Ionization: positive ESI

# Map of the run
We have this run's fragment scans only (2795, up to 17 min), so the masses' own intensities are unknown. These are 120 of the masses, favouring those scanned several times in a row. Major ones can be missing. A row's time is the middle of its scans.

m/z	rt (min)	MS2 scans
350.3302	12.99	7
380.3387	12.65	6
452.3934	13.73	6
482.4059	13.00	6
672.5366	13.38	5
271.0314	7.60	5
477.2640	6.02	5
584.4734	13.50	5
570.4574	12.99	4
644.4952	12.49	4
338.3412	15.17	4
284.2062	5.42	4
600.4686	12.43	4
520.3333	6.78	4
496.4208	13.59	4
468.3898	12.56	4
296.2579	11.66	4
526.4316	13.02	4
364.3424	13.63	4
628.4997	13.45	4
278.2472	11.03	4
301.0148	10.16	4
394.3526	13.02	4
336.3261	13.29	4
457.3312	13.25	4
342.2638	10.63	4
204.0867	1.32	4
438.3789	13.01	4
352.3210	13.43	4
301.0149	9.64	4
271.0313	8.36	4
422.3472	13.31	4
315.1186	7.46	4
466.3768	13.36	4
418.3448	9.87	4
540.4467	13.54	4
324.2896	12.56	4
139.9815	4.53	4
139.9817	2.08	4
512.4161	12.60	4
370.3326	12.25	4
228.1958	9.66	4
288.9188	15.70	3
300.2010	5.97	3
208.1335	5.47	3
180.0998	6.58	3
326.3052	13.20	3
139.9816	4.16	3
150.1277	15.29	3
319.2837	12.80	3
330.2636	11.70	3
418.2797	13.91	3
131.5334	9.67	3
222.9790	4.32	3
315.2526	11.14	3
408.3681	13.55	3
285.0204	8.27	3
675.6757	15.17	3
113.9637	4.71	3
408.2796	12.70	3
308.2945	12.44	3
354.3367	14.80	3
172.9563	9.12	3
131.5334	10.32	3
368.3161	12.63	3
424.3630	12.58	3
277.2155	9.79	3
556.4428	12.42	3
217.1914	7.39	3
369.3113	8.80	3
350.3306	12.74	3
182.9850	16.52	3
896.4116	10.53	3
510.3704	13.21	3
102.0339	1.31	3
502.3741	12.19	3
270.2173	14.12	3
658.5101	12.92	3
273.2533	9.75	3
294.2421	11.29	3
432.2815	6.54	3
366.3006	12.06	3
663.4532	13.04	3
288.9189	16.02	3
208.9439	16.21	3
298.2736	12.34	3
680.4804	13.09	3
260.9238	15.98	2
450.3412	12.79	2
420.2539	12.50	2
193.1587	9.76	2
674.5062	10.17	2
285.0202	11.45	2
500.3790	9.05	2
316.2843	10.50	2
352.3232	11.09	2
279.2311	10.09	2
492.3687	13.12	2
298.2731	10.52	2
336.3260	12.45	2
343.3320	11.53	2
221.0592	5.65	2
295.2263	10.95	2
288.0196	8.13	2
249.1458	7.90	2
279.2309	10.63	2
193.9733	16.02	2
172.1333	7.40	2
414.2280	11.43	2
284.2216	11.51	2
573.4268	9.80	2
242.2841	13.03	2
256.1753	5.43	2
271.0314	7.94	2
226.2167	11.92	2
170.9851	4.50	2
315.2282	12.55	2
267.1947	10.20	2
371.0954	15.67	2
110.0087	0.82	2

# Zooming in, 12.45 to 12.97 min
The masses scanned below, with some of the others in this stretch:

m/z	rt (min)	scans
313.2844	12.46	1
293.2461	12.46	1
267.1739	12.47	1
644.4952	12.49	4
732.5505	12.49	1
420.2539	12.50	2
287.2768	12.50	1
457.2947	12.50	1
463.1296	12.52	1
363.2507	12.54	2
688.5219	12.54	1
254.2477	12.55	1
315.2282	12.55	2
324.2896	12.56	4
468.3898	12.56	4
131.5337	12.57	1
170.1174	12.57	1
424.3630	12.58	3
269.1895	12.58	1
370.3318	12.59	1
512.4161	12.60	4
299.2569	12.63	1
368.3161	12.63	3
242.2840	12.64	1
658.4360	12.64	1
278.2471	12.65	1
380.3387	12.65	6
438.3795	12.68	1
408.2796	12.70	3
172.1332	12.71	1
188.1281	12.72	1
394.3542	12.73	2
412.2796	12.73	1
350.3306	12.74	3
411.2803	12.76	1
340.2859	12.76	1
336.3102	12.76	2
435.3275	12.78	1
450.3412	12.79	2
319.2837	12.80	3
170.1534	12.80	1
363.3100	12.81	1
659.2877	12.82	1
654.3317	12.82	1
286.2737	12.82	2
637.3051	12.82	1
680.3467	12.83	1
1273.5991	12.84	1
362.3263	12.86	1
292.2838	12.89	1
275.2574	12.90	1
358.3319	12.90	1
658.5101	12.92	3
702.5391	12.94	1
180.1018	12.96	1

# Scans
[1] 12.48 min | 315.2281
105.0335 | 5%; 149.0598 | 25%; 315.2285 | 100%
Composition C19H32NaO2+; not identified further. This ion alone may not settle the call.

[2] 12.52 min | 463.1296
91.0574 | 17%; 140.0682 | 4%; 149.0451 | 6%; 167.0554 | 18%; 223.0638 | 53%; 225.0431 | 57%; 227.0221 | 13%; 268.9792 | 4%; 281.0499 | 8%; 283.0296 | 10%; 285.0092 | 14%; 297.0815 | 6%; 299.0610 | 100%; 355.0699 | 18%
Likely siloxane background ion.

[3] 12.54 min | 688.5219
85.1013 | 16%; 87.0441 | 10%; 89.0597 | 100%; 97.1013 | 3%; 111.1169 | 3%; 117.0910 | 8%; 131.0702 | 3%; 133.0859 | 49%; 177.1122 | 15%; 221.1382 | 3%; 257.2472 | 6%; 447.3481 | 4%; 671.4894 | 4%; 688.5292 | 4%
C34H74NO12+; most likely C34H70O12 as [M+NH4]+. No structure assigned. Class: Organooxygen compounds.
Peaks: 257.2472 C16H33O2+ | 177.1122 C8H17O4+ | 133.0859 C6H13O3+ | 117.0910 C6H13O2+ | 89.0597 C4H9O2+ | 87.0441 C4H7O2+ | 85.1013 C6H13+
Structure candidates for C34H70O12 [M+NH4]+, most likely first: 46% CCCCCCCCCCCCOCCOCCOCCOCCOCCOCCOCCOCCOCCOCCOCCO | 6% CCCCCCCCCCOCC(C)OCC(C)OCCOCCOCCOCCOCCOCCOCCOCCOCCO (in silico) | 48% something else

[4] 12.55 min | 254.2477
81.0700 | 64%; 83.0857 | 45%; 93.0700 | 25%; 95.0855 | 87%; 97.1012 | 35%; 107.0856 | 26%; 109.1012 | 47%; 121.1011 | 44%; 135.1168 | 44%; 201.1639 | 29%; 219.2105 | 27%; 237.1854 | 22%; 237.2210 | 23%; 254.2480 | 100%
Composition C16H32NO+; not identified further.
Peaks: 254.2480 precursor | 237.2210 C16H29O+ | 219.2105 C16H27+ | 135.1168 C10H15+ | 121.1011 C9H13+ | 109.1012 C8H13+ | 107.0856 C8H11+ | 97.1012 C7H13+ | 95.0855 C7H11+ | 93.0700 C7H9+ | 83.0857 C6H11+ | 81.0700 C6H9+

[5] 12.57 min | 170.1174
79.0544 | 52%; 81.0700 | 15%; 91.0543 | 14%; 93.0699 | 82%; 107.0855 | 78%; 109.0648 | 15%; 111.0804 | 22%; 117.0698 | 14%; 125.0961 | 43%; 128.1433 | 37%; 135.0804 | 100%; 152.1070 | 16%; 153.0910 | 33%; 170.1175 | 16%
Composition C9H16NO2+; not identified further.
Peaks: 170.1175 precursor | 153.0910 C9H13O2+ | 152.1070 C9H14NO+ | 135.0804 C9H11O+ | 125.0961 C8H13O+ | 117.0698 C9H9+ | 111.0804 C7H11O+ | 109.0648 C7H9O+ | 107.0855 C8H11+ | 93.0699 C7H9+ | 91.0543 C7H7+ | 81.0700 C6H9+ | 79.0544 C6H7+

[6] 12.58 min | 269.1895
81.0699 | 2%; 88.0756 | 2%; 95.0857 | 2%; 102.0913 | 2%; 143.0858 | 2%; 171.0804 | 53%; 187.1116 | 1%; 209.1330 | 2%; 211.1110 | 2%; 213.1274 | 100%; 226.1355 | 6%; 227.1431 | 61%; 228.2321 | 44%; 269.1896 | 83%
Composition C19H25O+; not identified further.
Peaks: 269.1896 precursor | 227.1431 C16H19O+ | 213.1274 C15H17O+ | 171.0804 C12H11O+

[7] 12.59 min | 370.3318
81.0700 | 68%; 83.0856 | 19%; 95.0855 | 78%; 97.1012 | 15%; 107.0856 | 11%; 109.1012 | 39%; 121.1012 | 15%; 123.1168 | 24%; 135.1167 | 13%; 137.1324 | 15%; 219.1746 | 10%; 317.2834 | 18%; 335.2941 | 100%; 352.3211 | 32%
Composition C22H44NO3+; not identified further.
Peaks: 352.3211 C22H42NO2+ | 335.2941 C22H39O2+ | 317.2834 C22H37O+ | 137.1324 C10H17+ | 135.1167 C10H15+ | 123.1168 C9H15+ | 121.1012 C9H13+ | 109.1012 C8H13+ | 107.0856 C8H11+ | 97.1012 C7H13+ | 95.0855 C7H11+ | 83.0856 C6H11+ | 81.0700 C6H9+

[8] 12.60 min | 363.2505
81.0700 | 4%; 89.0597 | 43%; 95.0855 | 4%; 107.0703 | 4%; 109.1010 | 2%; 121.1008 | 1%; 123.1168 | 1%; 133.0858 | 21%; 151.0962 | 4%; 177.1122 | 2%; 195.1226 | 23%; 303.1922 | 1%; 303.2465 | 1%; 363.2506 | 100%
Small ions: 107.0703 C4H11O3+, 95.0855 C7H11+, 89.0597 C4H9O2+, 81.0700 C6H9+. Commonly read as 89.0597 (polyethylene glycol unit), though other structures fit. Candidate ion formulas, none certain: C17H35N2O6+ 0.09. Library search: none.

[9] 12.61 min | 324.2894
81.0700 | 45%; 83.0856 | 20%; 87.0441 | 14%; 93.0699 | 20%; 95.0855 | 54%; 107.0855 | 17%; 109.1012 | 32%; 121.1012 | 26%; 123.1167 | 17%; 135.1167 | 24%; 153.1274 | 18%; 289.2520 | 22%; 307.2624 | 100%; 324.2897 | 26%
Composition C20H38NO2+; not identified further.
Peaks: 324.2897 precursor | 307.2624 C20H35O2+ | 289.2520 C20H33O+ | 153.1274 C10H17O+ | 135.1167 C10H15+ | 123.1167 C9H15+ | 121.1012 C9H13+ | 109.1012 C8H13+ | 107.0855 C8H11+ | 95.0855 C7H11+ | 93.0699 C7H9+ | 87.0441 C4H7O2+ | 83.0856 C6H11+ | 81.0700 C6H9+

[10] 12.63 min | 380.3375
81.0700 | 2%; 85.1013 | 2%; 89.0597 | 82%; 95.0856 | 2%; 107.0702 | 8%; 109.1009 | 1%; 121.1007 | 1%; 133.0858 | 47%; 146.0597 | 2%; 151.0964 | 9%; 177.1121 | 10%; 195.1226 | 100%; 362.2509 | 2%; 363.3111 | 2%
[M+NH4]+ of C20H42O5; a weak lead is 3,6,9,12-Tetraoxatetracosan-1-ol, CCCCCCCCCCCCOCCOCCOCCOCCO or something close to it. Class: Organooxygen compounds.
Peaks: 195.1226 C8H19O5+ | 151.0964 C6H15O4+ | 107.0702 C4H11O3+

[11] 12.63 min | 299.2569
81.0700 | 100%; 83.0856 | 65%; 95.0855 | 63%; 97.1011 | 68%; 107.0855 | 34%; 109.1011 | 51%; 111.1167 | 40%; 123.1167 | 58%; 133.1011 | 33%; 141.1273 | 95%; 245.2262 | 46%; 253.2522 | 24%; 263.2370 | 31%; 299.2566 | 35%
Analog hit: FA 18:2 | [M+H]+ | delta +18.0106 | +H2O. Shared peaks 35, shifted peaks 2. Ion formula C18H35O3+. Likely change: water added: a hydrated form, or a less dehydrated ion of the same compound. The link is tentative.
Peaks: 299.2566 precursor | 263.2370 C18H31O+ | 245.2262 C18H29+ | 141.1273 C9H17O+ | 133.1011 C10H13+ | 123.1167 C9H15+ | 111.1167 C8H15+ | 109.1011 C8H13+ | 107.0855 C8H11+ | 97.1011 C7H13+ | 95.0855 C7H11+ | 83.0856 C6H11+ | 81.0700 C6H9+

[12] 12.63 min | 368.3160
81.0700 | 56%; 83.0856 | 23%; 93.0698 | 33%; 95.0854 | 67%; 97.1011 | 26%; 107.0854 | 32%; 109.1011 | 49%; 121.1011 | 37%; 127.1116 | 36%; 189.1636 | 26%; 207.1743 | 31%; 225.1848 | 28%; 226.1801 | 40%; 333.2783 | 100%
C22H42NO3+; most likely C22H41NO3 as [M+H]+. No structure assigned.
Peaks: 333.2783 C22H37O2+ | 226.1801 C13H24NO2+ | 225.1848 C14H25O2+ | 207.1743 C14H23O+ | 189.1636 C14H21+ | 127.1116 C8H15O+ | 121.1011 C9H13+ | 109.1011 C8H13+ | 107.0854 C8H11+ | 97.1011 C7H13+ | 95.0854 C7H11+ | 93.0698 C7H9+ | 83.0856 C6H11+ | 81.0700 C6H9+

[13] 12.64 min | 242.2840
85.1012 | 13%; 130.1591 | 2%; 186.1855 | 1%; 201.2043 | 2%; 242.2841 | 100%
Composition C16H36N+; not identified further.
Peaks: 242.2841 precursor | 130.1591 C8H20N+ | 85.1012 C6H13+

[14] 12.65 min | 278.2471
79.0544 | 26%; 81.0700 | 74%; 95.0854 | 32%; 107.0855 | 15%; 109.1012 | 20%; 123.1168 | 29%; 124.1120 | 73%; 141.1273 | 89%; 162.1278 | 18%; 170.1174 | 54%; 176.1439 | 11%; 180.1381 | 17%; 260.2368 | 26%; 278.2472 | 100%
C18H32NO+; most likely C18H31NO as [M+H]+. No structure assigned.
Peaks: 278.2472 precursor | 260.2368 C18H30N+ | 180.1381 C11H18NO+ | 176.1439 C12H18N+ | 162.1278 C11H16N+ | 141.1273 C9H17O+ | 124.1120 C8H14N+ | 123.1168 C9H15+ | 109.1012 C8H13+ | 107.0855 C8H11+ | 95.0854 C7H11+ | 81.0700 C6H9+ | 79.0544 C6H7+

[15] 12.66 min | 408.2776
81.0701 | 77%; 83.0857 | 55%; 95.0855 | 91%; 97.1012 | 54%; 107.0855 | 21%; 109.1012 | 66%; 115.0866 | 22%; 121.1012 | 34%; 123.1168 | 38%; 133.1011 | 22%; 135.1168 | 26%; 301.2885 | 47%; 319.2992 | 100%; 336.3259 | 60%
Small ions: 135.1168 C10H15+, 133.1011 C10H13+, 123.1168 C9H15+, 121.1012 C9H13+, 115.0866 C5H11N2O+, 109.1012 C8H13+, 107.0855 C8H11+, 97.1012 C7H13+, 95.0855 C7H11+, 83.0857 C6H11+, 81.0701 C6H9+. Formula: undetermined. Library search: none.

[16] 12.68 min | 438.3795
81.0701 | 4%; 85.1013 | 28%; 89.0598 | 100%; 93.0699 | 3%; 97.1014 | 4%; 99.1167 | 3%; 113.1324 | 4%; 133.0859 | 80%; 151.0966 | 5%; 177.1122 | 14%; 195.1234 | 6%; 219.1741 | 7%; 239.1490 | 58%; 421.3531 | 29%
C23H52NO6+; most likely C23H48O6 as [M+NH4]+. No structure assigned. Class: Organooxygen compounds.
Peaks: 421.3531 C23H49O6+ | 239.1490 C10H23O6+ | 219.1741 C15H23O+ | 195.1234 C8H19O5+ | 151.0966 C6H15O4+ | 85.1013 C6H13+

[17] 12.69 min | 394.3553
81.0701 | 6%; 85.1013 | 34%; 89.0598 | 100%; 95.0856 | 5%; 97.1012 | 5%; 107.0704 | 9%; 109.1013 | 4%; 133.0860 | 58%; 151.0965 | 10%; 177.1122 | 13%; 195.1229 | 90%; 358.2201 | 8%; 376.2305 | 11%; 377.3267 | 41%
C21H48NO5+; most likely C21H44O5 as [M+NH4]+. No structure assigned. Class: Organooxygen compounds.
Peaks: 377.3267 C21H45O5+ | 195.1229 C8H19O5+ | 151.0965 C6H15O4+ | 109.1013 C8H13+ | 107.0704 C4H11O3+ | 97.1012 C7H13+ | 95.0856 C7H11+ | 85.1013 C6H13+ | 81.0701 C6H9+
Structure candidates for C21H44O5 [M+NH4]+, most likely first: 13% 2-[2-[2-(2-tridecoxyethoxy)ethoxy]ethoxy]ethanol, CCCCCCCCCCCCCOCCOCCOCCOCCO | 6% 2-[2-[2-(2-tridecan-7-yloxyethoxy)ethoxy]ethoxy]ethanol, CCCCCCC(CCCCCC)OCCOCCOCCOCCO | 4% CCCCCCCCCCCC(C)OCCOCCOCCOCCO (in silico) | 77% something else

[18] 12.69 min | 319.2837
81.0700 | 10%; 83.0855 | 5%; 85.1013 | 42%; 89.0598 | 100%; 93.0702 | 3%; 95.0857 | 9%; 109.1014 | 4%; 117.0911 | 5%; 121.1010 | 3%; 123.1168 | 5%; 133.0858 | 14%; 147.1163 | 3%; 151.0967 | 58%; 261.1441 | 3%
[M+H]+ of C18H38O4; probably Triethylene Glycol Monododecyl Ether, CCCCCCCCCCCCOCCOCCOCCO or a near isomer. Class: Organooxygen compounds.
Peaks: 151.0967 C6H15O4+ | 123.1168 C9H15+ | 117.0911 C6H13O2+ | 109.1014 C8H13+ | 95.0857 C7H11+ | 85.1013 C6H13+ | 83.0855 C6H11+ | 81.0700 C6H9+

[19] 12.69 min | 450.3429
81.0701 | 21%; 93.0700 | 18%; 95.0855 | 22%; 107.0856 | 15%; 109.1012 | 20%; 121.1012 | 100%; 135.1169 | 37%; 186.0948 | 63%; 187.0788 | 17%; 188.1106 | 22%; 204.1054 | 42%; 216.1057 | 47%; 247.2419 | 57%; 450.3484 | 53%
Small ions: 135.1169 C10H15+, 121.1012 C9H13+, 109.1012 C8H13+, 107.0856 C8H11+, 95.0855 C7H11+, 93.0700 C7H9+, 81.0701 C6H9+. Candidate ion formulas, none certain: C24H52NO2S2+ 0.16. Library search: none.

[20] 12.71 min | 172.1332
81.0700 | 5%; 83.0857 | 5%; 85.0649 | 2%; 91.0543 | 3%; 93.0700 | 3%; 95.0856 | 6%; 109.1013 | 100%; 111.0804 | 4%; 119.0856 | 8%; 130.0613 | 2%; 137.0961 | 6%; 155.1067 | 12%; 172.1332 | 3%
C9H18NO2+; most likely C9H14O2 as [M+NH4]+. No structure assigned.
Peaks: 172.1332 precursor | 155.1067 C9H15O2+ | 137.0961 C9H13O+ | 119.0856 C9H11+ | 109.1013 C8H13+ | 95.0856 C7H11+ | 83.0857 C6H11+ | 81.0700 C6H9+

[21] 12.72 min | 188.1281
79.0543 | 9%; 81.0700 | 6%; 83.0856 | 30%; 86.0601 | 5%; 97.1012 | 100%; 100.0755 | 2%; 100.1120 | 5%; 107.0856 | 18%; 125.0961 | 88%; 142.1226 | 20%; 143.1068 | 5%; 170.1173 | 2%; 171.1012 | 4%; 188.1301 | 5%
C9H18NO3+; most likely C9H17NO3 as [M+H]+. No structure assigned.
Peaks: 188.1301 precursor | 143.1068 C8H15O2+ | 142.1226 C8H16NO+ | 125.0961 C8H13O+ | 107.0856 C8H11+ | 100.1120 C6H14N+ | 97.1012 C7H13+ | 86.0601 C4H8NO+ | 83.0856 C6H11+ | 81.0700 C6H9+ | 79.0543 C6H7+

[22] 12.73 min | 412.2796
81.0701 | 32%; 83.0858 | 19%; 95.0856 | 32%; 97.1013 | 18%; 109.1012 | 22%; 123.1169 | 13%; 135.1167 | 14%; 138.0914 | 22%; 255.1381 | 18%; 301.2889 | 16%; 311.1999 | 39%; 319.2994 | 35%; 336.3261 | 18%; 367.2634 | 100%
Small ions: 138.0914 C8H12NO+, 135.1167 C10H15+, 123.1169 C9H15+, 109.1012 C8H13+, 97.1013 C7H13+, 95.0856 C7H11+, 83.0858 C6H11+, 81.0701 C6H9+. Formula: undetermined. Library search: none.

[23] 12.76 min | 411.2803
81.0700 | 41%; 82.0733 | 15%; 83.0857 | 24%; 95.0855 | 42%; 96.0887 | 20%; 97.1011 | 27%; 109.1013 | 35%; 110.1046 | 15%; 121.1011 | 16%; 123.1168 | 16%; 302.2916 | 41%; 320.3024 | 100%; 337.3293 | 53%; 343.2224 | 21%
Small ions: 123.1168 C9H15+, 121.1011 C9H13+, 109.1013 C8H13+, 97.1011 C7H13+, 95.0855 C7H11+, 83.0857 C6H11+, 81.0700 C6H9+. Formula: undetermined. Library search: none.

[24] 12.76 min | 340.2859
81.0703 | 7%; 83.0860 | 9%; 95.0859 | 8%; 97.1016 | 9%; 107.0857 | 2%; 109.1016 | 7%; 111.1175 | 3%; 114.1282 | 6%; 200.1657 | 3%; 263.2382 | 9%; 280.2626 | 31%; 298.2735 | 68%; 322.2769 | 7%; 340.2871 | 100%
Losses from the precursor: H2O to 322.2769. Candidate ion formulas, none certain: C20H38NO3+ 0.86. The first would be C20H37NO3 as [M+H]+. If C20H38NO3+: peaks explained: 298.2735 C18H36NO2+, 280.2626 C18H34NO+, 263.2382 C18H31O+, 114.1282 C7H16N+, 111.1175 C8H15+, 109.1016 C8H13+, 97.1016 C7H13+, 95.0859 C7H11+, 83.0860 C6H11+, 81.0703 C6H9+. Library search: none.

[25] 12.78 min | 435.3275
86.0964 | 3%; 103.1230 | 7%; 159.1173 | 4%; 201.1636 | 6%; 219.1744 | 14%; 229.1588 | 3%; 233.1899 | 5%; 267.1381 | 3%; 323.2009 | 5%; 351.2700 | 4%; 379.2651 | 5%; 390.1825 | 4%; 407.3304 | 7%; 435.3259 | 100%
Losses from the precursor: C4H8 to 379.2651. Small ions: 159.1173 C12H15+, 103.1230 C5H15N2+, 86.0964 C5H12N+. Commonly read as 86.0964 (leucine or isoleucine immonium), though other structures fit. Formula: undetermined. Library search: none.

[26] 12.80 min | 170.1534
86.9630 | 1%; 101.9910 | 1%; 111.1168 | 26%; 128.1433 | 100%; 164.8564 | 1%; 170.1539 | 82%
C10H20NO+; most likely C10H19NO as [M+H]+. No structure assigned.
Peaks: 170.1539 precursor | 128.1433 C8H18N+ | 111.1168 C8H15+

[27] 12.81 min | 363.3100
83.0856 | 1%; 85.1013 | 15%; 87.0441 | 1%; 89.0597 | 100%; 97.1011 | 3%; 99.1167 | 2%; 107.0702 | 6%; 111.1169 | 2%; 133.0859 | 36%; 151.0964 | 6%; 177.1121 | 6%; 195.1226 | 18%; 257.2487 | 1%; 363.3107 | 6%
Composition C20H43O5+; not identified further. Class: Organooxygen compounds.
Peaks: 363.3107 precursor | 195.1226 C8H19O5+ | 151.0964 C6H15O4+ | 107.0702 C4H11O3+ | 85.1013 C6H13+

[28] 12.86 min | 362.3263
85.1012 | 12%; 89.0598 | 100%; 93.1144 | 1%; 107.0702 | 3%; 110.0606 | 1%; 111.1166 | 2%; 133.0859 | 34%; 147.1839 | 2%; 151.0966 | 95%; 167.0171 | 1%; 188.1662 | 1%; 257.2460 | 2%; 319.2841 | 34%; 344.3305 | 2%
Composition C20H44NO4+; not identified further. Class: Organooxygen compounds.
Peaks: 319.2841 C18H39O4+ | 151.0966 C6H15O4+ | 85.1012 C6H13+

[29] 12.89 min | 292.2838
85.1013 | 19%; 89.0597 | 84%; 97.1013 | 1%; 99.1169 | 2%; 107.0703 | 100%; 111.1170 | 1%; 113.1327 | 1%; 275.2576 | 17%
[M+NH4]+ of C16H34O3; a weak lead is 2-(2-dodecoxyethoxy)ethanol, CCCCCCCCCCCCOCCOCCO or something close to it. Class: Organooxygen compounds.
Peaks: 275.2576 C16H35O3+ | 107.0703 C4H11O3+ | 85.1013 C6H13+

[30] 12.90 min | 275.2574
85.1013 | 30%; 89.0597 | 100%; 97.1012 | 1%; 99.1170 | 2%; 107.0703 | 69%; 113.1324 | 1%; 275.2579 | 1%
Comes out with scan 29, and together they fit one molecule, C16H34O3, as [M+NH4]+ there and [M+H]+ here. That would make the ion C16H35O3+.
Peaks: 275.2579 precursor | 107.0703 C4H11O3+ | 85.1013 C6H13+

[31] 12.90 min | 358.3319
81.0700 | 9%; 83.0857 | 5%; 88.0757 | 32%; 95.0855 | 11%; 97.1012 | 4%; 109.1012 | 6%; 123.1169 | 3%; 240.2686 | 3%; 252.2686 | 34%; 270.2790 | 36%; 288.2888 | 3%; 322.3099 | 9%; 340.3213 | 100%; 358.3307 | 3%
C21H44NO3+; most likely C21H43NO3 as [M+H]+. No structure assigned. Class: Sphingolipids.
Peaks: 358.3307 precursor | 340.3213 C21H42NO2+ | 322.3099 C21H40NO+ | 270.2790 C17H36NO+ | 252.2686 C17H34N+ | 109.1012 C8H13+ | 97.1012 C7H13+ | 95.0855 C7H11+ | 88.0757 C4H10NO+ | 83.0857 C6H11+ | 81.0700 C6H9+

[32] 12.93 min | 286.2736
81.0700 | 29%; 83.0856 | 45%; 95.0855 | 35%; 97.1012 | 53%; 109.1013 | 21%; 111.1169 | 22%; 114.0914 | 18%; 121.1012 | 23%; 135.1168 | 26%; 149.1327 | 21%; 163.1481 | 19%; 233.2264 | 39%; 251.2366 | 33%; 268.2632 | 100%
Composition C17H36NO2+; not identified further. Class: Fatty Acyls.
Peaks: 268.2632 C17H34NO+ | 251.2366 C17H31O+ | 233.2264 C17H29+ | 149.1327 C11H17+ | 135.1168 C10H15+ | 121.1012 C9H13+ | 114.0914 C6H12NO+ | 111.1169 C8H15+ | 109.1013 C8H13+ | 97.1012 C7H13+ | 95.0855 C7H11+ | 83.0856 C6H11+ | 81.0700 C6H9+

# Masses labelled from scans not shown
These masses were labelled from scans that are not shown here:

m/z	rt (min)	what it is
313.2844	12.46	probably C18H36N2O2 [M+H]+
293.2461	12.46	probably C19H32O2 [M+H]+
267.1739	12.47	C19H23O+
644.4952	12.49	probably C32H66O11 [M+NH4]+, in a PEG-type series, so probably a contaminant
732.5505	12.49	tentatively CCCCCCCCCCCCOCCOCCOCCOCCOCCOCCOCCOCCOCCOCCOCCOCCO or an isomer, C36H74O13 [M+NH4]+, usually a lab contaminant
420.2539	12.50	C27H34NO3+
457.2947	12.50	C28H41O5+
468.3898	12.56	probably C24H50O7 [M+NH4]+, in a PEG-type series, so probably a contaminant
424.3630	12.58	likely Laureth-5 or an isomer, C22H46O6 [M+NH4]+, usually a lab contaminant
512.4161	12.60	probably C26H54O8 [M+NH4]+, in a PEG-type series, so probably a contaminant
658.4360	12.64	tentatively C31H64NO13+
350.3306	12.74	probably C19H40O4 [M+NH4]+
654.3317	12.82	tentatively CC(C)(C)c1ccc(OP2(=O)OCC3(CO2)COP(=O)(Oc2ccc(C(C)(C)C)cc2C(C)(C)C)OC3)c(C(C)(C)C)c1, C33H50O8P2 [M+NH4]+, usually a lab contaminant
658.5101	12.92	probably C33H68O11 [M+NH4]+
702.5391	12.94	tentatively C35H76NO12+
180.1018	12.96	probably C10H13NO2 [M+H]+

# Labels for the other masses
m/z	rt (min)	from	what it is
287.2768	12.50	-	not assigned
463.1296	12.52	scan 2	probably a siloxane background ion
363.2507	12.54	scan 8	not assigned
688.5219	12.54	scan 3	probably C34H70O12 [M+NH4]+, in a PEG-type series, so probably a contaminant
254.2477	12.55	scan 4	C16H32NO+
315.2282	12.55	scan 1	probably C19H32NaO2+
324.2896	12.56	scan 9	C20H38NO2+
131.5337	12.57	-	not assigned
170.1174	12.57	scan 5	C9H16NO2+
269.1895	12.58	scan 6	C19H25O+
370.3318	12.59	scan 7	C22H44NO3+
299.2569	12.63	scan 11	C18H35O3+
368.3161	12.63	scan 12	probably C22H41NO3 [M+H]+
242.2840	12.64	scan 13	C16H36N+
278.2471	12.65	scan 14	probably C18H31NO [M+H]+
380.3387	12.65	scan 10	tentatively 3,6,9,12-Tetraoxatetracosan-1-ol or an isomer, C20H42O5 [M+NH4]+, usually a lab contaminant
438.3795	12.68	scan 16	probably C23H48O6 [M+NH4]+, in a PEG-type series, so probably a contaminant
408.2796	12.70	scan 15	not assigned
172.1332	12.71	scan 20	probably C9H14O2 [M+NH4]+
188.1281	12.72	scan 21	probably C9H17NO3 [M+H]+
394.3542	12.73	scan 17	probably C21H44O5 [M+NH4]+, in a PEG-type series, so probably a contaminant
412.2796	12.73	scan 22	not assigned
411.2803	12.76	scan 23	not assigned
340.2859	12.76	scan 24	not assigned
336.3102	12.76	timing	probably [M+NH4]+ of the molecule that gives 319.2837 (likely Triethylene Glycol Monododecyl Ether or an isomer), usually a lab contaminant
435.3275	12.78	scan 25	not assigned
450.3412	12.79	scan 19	not assigned
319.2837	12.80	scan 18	likely Triethylene Glycol Monododecyl Ether or an isomer, C18H38O4 [M+H]+, usually a lab contaminant
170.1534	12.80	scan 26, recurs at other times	probably C10H19NO [M+H]+ (perhaps background, or a peak's tail)
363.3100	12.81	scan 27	C20H43O5+
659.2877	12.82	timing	probably [M+Na]+ of the molecule that gives 654.3317 (C33H50O8P2), usually a lab contaminant
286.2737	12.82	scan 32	C17H36NO2+
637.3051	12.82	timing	probably [M+H]+ of the molecule that gives 654.3317 (C33H50O8P2), usually a lab contaminant
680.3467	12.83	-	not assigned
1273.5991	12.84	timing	probably [2M+H]+ of the molecule that gives 654.3317 (C33H50O8P2), usually a lab contaminant
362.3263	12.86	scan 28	C20H44NO4+
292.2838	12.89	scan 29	tentatively 2-(2-dodecoxyethoxy)ethanol or an isomer, C16H34O3 [M+NH4]+, usually a lab contaminant
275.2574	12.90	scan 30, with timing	probably [M+H]+ of the molecule that gives 292.2838 (tentatively 2-(2-dodecoxyethoxy)ethanol or an isomer), usually a lab contaminant
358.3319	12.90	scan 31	probably C21H43NO3 [M+H]+

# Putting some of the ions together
- At 12.80 min, 2 masses probably come from one molecule, likely Triethylene Glycol Monododecyl Ether or an isomer (C18H38O4), usually a lab contaminant: 319.2837 [M+H]+ and 336.3102 [M+NH4]+.
- At 12.82 min, 4 masses probably come from one molecule, tentatively CC(C)(C)c1ccc(OP2(=O)OCC3(CO2)COP(=O)(Oc2ccc(C(C)(C)C)cc2C(C)(C)C)OC3)c(C(C)(C)C)c1 (C33H50O8P2), usually a lab contaminant: 654.3317 [M+NH4]+, 637.3051 [M+H]+, 659.2877 [M+Na]+ and 1273.5991 [2M+H]+.
- At 12.89 min, 2 masses probably come from one molecule, tentatively 2-(2-dodecoxyethoxy)ethanol or an isomer (C16H34O3), usually a lab contaminant: 292.2838 [M+NH4]+ and 275.2574 [M+H]+.